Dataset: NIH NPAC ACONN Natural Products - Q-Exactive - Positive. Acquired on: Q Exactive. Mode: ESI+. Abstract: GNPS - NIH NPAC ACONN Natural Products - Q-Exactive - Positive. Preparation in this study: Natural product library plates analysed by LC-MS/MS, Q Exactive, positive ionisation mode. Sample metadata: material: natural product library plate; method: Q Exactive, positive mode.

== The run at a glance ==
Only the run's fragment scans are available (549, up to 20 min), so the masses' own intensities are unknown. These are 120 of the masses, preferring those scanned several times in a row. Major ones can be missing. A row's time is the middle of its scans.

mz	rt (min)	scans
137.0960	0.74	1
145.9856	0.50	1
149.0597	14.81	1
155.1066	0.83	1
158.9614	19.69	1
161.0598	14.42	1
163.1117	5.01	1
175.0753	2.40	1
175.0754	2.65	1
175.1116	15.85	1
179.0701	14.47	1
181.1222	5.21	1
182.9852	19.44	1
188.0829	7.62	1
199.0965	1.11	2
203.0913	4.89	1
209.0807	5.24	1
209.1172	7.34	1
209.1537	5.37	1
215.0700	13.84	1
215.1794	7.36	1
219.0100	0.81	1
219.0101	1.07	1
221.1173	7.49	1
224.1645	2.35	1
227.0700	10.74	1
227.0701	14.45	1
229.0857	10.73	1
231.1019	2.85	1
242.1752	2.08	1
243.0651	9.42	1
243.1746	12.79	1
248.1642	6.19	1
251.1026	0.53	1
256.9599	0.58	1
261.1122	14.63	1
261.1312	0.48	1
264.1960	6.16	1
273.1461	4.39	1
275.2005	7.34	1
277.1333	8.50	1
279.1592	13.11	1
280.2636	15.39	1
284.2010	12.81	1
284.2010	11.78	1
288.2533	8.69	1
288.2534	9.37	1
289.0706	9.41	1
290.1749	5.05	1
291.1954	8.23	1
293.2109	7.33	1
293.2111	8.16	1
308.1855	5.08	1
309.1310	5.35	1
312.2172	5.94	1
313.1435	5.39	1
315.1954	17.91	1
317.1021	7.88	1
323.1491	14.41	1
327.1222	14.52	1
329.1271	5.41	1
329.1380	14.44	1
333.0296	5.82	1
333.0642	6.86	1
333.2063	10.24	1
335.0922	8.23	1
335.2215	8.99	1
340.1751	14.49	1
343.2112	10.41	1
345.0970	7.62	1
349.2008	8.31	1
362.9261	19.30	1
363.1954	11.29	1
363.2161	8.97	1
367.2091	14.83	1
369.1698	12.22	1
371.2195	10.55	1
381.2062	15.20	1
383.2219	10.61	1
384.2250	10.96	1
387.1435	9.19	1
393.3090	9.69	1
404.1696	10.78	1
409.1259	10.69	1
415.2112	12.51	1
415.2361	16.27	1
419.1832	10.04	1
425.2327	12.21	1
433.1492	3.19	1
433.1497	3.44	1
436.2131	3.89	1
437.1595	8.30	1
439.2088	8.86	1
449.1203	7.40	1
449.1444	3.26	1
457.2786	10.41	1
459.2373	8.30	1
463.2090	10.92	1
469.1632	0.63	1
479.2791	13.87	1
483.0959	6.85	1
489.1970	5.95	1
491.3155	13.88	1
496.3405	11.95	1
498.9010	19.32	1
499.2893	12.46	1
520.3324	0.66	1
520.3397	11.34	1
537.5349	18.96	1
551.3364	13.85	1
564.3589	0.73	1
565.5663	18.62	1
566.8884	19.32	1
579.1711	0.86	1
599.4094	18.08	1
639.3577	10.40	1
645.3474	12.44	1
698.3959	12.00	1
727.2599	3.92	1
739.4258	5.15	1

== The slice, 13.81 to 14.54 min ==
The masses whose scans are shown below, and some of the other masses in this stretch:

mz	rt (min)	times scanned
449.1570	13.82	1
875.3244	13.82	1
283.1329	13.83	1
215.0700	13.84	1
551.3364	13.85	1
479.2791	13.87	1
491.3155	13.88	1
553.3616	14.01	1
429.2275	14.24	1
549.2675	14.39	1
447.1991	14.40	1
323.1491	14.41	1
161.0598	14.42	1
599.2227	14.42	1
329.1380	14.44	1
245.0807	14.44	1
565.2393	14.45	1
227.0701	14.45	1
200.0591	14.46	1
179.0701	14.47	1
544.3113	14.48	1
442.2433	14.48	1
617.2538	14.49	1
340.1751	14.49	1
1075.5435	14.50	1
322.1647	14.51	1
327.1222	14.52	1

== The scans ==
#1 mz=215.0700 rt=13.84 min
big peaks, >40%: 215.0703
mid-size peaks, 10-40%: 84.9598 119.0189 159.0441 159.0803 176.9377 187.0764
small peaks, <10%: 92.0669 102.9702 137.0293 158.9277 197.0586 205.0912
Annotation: Tentative composition C13H11O3+. This scan alone may not settle the call.

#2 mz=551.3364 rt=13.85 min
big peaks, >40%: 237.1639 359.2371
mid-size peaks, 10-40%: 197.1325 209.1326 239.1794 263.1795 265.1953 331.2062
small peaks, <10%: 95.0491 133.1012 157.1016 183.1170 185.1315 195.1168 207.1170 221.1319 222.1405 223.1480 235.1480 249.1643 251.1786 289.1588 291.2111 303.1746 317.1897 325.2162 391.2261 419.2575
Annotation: Tentative composition C34H47O6+. Confidence 0.54.
Fragment ions: 419.2575 C28H35O3+ loss of C6H12O3; 391.2261 C26H31O3+ loss of C8H16O3; 359.2371 C26H31O+ loss of C8H16O5; 331.2062 C24H27O+; 325.2162 C22H29O2+; 303.1746 C22H23O+; 291.2111 C22H27+; 265.1953 C20H25+; 263.1795 C20H23+; 251.1786 C19H23+; 249.1643 C19H21+; 239.1794 C18H23+; 237.1639 C18H21+; 235.1480 C18H19+; 223.1480 C17H19+; 221.1319 C17H17+; 209.1326 C16H17+; 207.1170 C16H15+; 197.1325 C15H17+; 195.1168 C15H15+; 185.1315 C14H17+; 183.1170 C14H15+; 157.1016 C12H13+; 133.1012 C10H13+; 95.0491 C6H7O+

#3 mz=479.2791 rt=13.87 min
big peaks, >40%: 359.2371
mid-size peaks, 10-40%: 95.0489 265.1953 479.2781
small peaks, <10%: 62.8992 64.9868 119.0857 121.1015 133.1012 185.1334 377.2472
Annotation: Ion formula C30H39O5+; adduct and structure open. Confidence 0.96.
Fragment ions: 479.2781 C30H39O5+ precursor; 377.2472 C26H33O2+ loss of C4H6O3; 359.2371 C26H31O+ loss of C4H8O4; 265.1953 C20H25+; 185.1334 C14H17+; 133.1012 C10H13+; 121.1015 C9H13+; 119.0857 C9H11+; 95.0489 C6H7O+
Structure candidates for C30H38O5 [M+H]+, most likely first: CC(=O)OCC1=CC2C(c3ccccc3)C(C)CC2(OC(C)=O)C(=O)C(C)=CC2C(CC1)C2(C)C: 7%; CC(=O)OC1C=CC2(C)C(CC(OC(C)=O)C3(C)C4=CCC(c5ccoc5)C4(C)C=CC23)C1(C)C (in silico): 5%; not listed: 88%

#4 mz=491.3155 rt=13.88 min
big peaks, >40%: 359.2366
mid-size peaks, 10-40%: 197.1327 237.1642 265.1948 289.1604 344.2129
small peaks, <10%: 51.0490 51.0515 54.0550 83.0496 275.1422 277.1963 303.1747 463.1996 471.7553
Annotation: Candidate ion formulas, none certain: C32H43O4+ 0.88. Assuming C32H43O4+: peaks explained: 359.2366 C26H31O+, 303.1747 C22H23O+, 275.1422 C20H19O+, 265.1948 C20H25+, 237.1642 C18H21+, 197.1327 C15H17+, 83.0496 C5H7O+. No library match.

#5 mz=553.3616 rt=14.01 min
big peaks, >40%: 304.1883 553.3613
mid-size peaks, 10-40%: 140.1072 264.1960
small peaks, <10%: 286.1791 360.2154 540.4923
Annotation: By mass alone: 140.1072 C8H14NO+. Candidate ion formulas, none certain: C26H54N2O8P+ 0.49. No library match.

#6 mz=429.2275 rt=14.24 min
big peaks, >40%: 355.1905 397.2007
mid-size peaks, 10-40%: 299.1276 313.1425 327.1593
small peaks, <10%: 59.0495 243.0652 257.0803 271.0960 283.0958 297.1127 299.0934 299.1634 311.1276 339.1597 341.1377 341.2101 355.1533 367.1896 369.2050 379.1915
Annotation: C25H33O6+; most likely C25H32O6 as [M+H]+. No structure assigned. Confidence 0.98.
Fragment ions: 397.2007 C24H29O5+ loss of CH4O; 379.1915 C24H27O4+; 369.2050 C23H29O4+ loss of C2H4O2; 355.1905 C22H27O4+ loss of C3H6O2; 341.1377 C20H21O5+ loss of C5H12O; 327.1593 C20H23O4+ loss of C5H10O2; 313.1425 C19H21O4+ loss of C6H12O2; 299.1634 C19H23O3+ loss of C6H10O3; 299.1276 C18H19O4+ loss of C7H14O2; 257.0803 C15H13O4+ loss of C10H20O2

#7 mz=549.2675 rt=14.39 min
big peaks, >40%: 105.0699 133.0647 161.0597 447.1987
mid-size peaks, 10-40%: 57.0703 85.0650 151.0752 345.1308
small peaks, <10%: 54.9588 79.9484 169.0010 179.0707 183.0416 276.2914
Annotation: C27H42NaO10+; most likely C27H42O10 as [M+Na]+. No structure assigned. Confidence 0.96.
Fragment ions: 447.1987 C22H32NaO8+ loss of C5H10O2; 345.1308 C17H22NaO6+; 183.0416 C10H8NaO2+; 179.0707 C10H11O3+; 161.0597 C10H9O2+; 151.0752 C9H11O2+; 133.0647 C9H9O+; 105.0699 C8H9+; 85.0650 C5H9O+; 57.0703 C4H9+

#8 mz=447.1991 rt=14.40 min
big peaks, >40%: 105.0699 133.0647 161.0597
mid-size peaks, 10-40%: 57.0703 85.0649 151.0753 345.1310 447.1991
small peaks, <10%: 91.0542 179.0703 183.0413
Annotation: Ion formula C22H32NaO8+; adduct and structure open. Confidence 1.00.
Fragment ions: 447.1991 C22H32NaO8+ precursor; 345.1310 C17H22NaO6+ loss of C5H10O2; 183.0413 C10H8NaO2+; 179.0703 C10H11O3+; 161.0597 C10H9O2+; 151.0753 C9H11O2+; 133.0647 C9H9O+; 105.0699 C8H9+; 85.0649 C5H9O+; 57.0703 C4H9+

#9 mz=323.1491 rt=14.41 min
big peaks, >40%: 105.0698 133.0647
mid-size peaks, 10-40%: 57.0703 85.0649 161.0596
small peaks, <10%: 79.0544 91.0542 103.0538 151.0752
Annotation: Ion formula C17H23O6+; adduct and structure open. Confidence 0.98.
Fragment ions: 161.0596 C10H9O2+ loss of C7H14O4; 151.0752 C9H11O2+ loss of C8H12O4; 133.0647 C9H9O+ loss of C8H14O5; 105.0698 C8H9+; 85.0649 C5H9O+; 79.0544 C6H7+; 57.0703 C4H9+

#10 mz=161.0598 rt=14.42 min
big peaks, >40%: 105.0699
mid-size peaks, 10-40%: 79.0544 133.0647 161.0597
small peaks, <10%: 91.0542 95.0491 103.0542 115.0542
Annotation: Ion formula C10H9O2+; adduct and structure open. Confidence 1.00.
Fragment ions: 161.0597 C10H9O2+ precursor; 133.0647 C9H9O+ loss of CO; 115.0542 C9H7+ loss of CH2O2; 105.0699 C8H9+ loss of C2O2; 103.0542 C8H7+ loss of C2H2O2; 79.0544 C6H7+ loss of C4H2O2

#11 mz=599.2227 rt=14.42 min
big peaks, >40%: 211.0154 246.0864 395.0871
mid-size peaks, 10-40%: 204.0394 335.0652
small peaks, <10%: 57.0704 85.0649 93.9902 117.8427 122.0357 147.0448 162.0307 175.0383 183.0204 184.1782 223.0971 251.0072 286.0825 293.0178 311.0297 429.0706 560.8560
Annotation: By mass alone: 85.0649 C5H9O+, 57.0704 C4H9+. Candidate ion formulas, none certain: C27H41ClNaO11+ 0.13. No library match.

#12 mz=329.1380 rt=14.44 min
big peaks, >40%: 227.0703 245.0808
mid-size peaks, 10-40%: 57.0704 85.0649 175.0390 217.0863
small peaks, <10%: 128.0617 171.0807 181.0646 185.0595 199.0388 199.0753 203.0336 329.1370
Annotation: Ion formula C19H21O5+; adduct and structure open. Confidence 1.00. Class: Coumarins and derivatives.
Fragment ions: 329.1370 C19H21O5+ precursor; 245.0808 C14H13O4+ loss of C5H8O; 227.0703 C14H11O3+ loss of C5H10O2; 217.0863 C13H13O3+ loss of C6H8O2; 175.0390 C10H7O3+ loss of C9H14O2; 85.0649 C5H9O+; 57.0704 C4H9+

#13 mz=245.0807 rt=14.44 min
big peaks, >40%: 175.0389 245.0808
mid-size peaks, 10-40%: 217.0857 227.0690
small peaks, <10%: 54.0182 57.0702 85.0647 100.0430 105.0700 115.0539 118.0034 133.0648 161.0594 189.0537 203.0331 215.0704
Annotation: Ion formula C14H13O4+; adduct and structure open. Confidence 1.00.
Fragment ions: 245.0808 C14H13O4+ precursor; 217.0857 C13H13O3+ loss of CO; 175.0389 C10H7O3+ loss of C4H6O; 161.0594 C10H9O2+ loss of C4H4O2

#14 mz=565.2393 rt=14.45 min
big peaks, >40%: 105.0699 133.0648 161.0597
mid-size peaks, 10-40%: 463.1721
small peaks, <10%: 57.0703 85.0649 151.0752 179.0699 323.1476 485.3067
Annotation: Comes out with scan 7, and together they fit one molecule, C27H42O10, as [M+Na]+ there and [M+K]+ here. The ion is then C27H42KO10+.
Fragment ions: 463.1721 C22H32KO8+ loss of C5H10O2; 161.0597 C10H9O2+; 151.0752 C9H11O2+; 133.0648 C9H9O+; 105.0699 C8H9+; 85.0649 C5H9O+; 57.0703 C4H9+

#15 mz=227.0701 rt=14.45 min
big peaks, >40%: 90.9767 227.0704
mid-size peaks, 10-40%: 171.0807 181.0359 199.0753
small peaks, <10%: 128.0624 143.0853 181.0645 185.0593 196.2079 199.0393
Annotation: Ion formula C14H11O3+; adduct and structure open.

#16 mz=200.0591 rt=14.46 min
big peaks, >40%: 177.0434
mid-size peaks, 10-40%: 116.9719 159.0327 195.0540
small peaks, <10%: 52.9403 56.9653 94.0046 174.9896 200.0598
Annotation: Likely metal adduct ion. Confidence 0.64.

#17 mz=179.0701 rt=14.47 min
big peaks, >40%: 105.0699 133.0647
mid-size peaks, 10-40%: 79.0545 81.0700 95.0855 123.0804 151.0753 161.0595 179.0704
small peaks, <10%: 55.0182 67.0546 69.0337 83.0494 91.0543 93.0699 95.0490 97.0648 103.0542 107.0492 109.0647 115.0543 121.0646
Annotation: Ion formula C10H11O3+; adduct and structure open. Confidence 1.00.
Fragment ions: 179.0704 C10H11O3+ precursor; 161.0595 C10H9O2+ loss of H2O; 151.0753 C9H11O2+ loss of CO; 133.0647 C9H9O+ loss of CH2O2; 123.0804 C8H11O+ loss of C2O2; 115.0543 C9H7+ loss of CH2O2 + H2O; 109.0647 C7H9O+ loss of C3H2O2; 105.0699 C8H9+ loss of C2H2O3; 103.0542 C8H7+ loss of C2H4O3; 95.0855 C7H11+ loss of C3O3; 95.0490 C6H7O+ loss of C4H4O2; 93.0699 C7H9+ loss of C3H2O3; 91.0543 C7H7+ loss of C3H4O3; 83.0494 C5H7O+ loss of C5H4O2; 81.0700 C6H9+ loss of C4H2O3; 79.0545 C6H7+ loss of C4H4O3; 67.0546 C5H7+ loss of C5H4O3

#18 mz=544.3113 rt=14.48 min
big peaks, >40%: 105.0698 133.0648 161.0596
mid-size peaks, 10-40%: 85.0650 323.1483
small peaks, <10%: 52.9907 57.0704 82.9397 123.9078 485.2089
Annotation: [M+NH4]+ of C27H42O10; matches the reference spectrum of CC(=O)OC1CC2C(COC(=O)CC(C)C)=COC(OC(=O)CC(C)C)C2C1(O)COC(=O)CC(C)C.
Fragment ions: 323.1483 C17H23O6+; 161.0596 C10H9O2+; 133.0648 C9H9O+; 105.0698 C8H9+; 85.0650 C5H9O+ from *C(=O)CC(C)C; 57.0704 C4H9+ from *CC(C)C

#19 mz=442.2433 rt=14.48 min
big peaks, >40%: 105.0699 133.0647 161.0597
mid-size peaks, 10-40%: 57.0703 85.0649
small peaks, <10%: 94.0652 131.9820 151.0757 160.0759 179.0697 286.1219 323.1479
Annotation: [M+NH4]+ of Didrovaltrate (C22H32O8); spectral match. CC(=O)OC1CC2C(COC(=O)CC(C)C)=COC(OC(=O)CC(C)C)C2C12CO2.
Fragment ions: 179.0697 C10H11O3+; 161.0597 C10H9O2+; 151.0757 C9H11O2+; 133.0647 C9H9O+; 105.0699 C8H9+; 94.0652 C6H8N+; 85.0649 C5H9O+ from *C(=O)CC(C)C; 57.0703 C4H9+ from *CC(C)C

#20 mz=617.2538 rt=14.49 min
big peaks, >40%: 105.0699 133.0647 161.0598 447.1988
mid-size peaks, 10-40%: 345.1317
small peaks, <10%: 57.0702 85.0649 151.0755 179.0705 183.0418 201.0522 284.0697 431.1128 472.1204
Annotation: By mass alone: 151.0755 C9H11O2+, 105.0699 C8H9+, 85.0649 C5H9O+, 57.0702 C4H9+. No formula scored well. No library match.

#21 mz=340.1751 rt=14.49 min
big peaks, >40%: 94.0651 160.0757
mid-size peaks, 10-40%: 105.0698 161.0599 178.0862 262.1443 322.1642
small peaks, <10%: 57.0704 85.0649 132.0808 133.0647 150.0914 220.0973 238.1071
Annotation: Ion formula C17H26NO6+; adduct and structure open. Confidence 0.98.
Fragment ions: 322.1642 C17H24NO5+ loss of H2O; 262.1443 C15H20NO3+ loss of C2H6O3; 178.0862 C10H12NO2+ loss of C7H14O4; 161.0599 C10H9O2+ loss of C7H17NO4; 160.0757 C10H10NO+ loss of C7H16O5; 133.0647 C9H9O+; 132.0808 C9H10N+; 105.0698 C8H9+; 94.0651 C6H8N+; 85.0649 C5H9O+; 57.0704 C4H9+

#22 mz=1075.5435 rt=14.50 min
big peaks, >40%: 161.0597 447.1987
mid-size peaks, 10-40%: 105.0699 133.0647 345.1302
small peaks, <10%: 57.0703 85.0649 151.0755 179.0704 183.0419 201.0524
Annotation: Elutes with scan 18, and the two masses fit one molecule, C27H42O10, as [M+NH4]+ there and [2M+Na]+ here. So this ion is probably C54H84NaO20+.
Fragment ions: 447.1987 C22H32NaO8+; 345.1302 C17H22NaO6+; 183.0419 C10H8NaO2+; 161.0597 C10H9O2+; 151.0755 C9H11O2+; 133.0647 C9H9O+; 105.0699 C8H9+; 85.0649 C5H9O+; 57.0703 C4H9+

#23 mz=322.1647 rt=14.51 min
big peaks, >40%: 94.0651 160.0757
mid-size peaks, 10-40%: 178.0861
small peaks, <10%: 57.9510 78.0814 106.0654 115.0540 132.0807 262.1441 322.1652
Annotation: Ion formula C17H24NO5+; adduct and structure open. Confidence 0.96.
Fragment ions: 322.1652 C17H24NO5+ precursor; 262.1441 C15H20NO3+ loss of C2H4O2; 178.0861 C10H12NO2+ loss of C7H12O3; 160.0757 C10H10NO+ loss of C7H14O4; 132.0807 C9H10N+ loss of C8H14O5; 94.0651 C6H8N+

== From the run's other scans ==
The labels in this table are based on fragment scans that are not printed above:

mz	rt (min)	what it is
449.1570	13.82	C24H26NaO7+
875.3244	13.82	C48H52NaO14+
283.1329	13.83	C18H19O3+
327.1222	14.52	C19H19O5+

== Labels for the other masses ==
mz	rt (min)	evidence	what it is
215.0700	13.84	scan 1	tentatively C13H11O3+
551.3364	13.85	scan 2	tentatively C34H47O6+
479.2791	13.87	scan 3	C30H39O5+
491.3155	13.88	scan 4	unknown
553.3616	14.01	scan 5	unknown
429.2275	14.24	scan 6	probably C25H32O6 [M+H]+
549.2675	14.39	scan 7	probably C27H42O10 [M+Na]+
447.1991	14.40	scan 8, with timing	probably [M+Na]+ of the molecule that gives 442.2433 (putatively Didrovaltrate)
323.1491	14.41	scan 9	C17H23O6+
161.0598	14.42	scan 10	C10H9O2+
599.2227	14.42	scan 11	unknown
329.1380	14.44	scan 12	C19H21O5+
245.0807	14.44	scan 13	C14H13O4+
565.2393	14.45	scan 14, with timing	probably [M+K]+ of the molecule that gives 544.3113 (C27H42O10)
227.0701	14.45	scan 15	probably C14H11O3+
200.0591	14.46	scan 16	probably a metal adduct ion
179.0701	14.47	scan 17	C10H11O3+
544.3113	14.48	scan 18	putatively CC(=O)OC1CC2C(COC(=O)CC(C)C)=COC(OC(=O)CC(C)C)C2C1(O)COC(=O)CC(C)C, C27H42O10 [M+NH4]+
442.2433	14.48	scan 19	putatively Didrovaltrate, C22H32O8 [M+NH4]+
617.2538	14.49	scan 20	unknown
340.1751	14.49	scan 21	C17H26NO6+
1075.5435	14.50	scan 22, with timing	probably [2M+Na]+ of the molecule that gives 544.3113 (C27H42O10)
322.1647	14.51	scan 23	C17H24NO5+

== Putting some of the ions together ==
- At 14.48 min, 3 masses probably come from one molecule, putatively CC(=O)OC1CC2C(COC(=O)CC(C)C)=COC(OC(=O)CC(C)C)C2C1(O)COC(=O)CC(C)C (C27H42O10): 544.3113 [M+NH4]+, 565.2393 [M+K]+ and 1075.5435 [2M+Na]+.
- At 14.48 min, 2 masses probably come from one molecule, putatively Didrovaltrate (C22H32O8): 442.2433 [M+NH4]+ and 447.1991 [M+Na]+.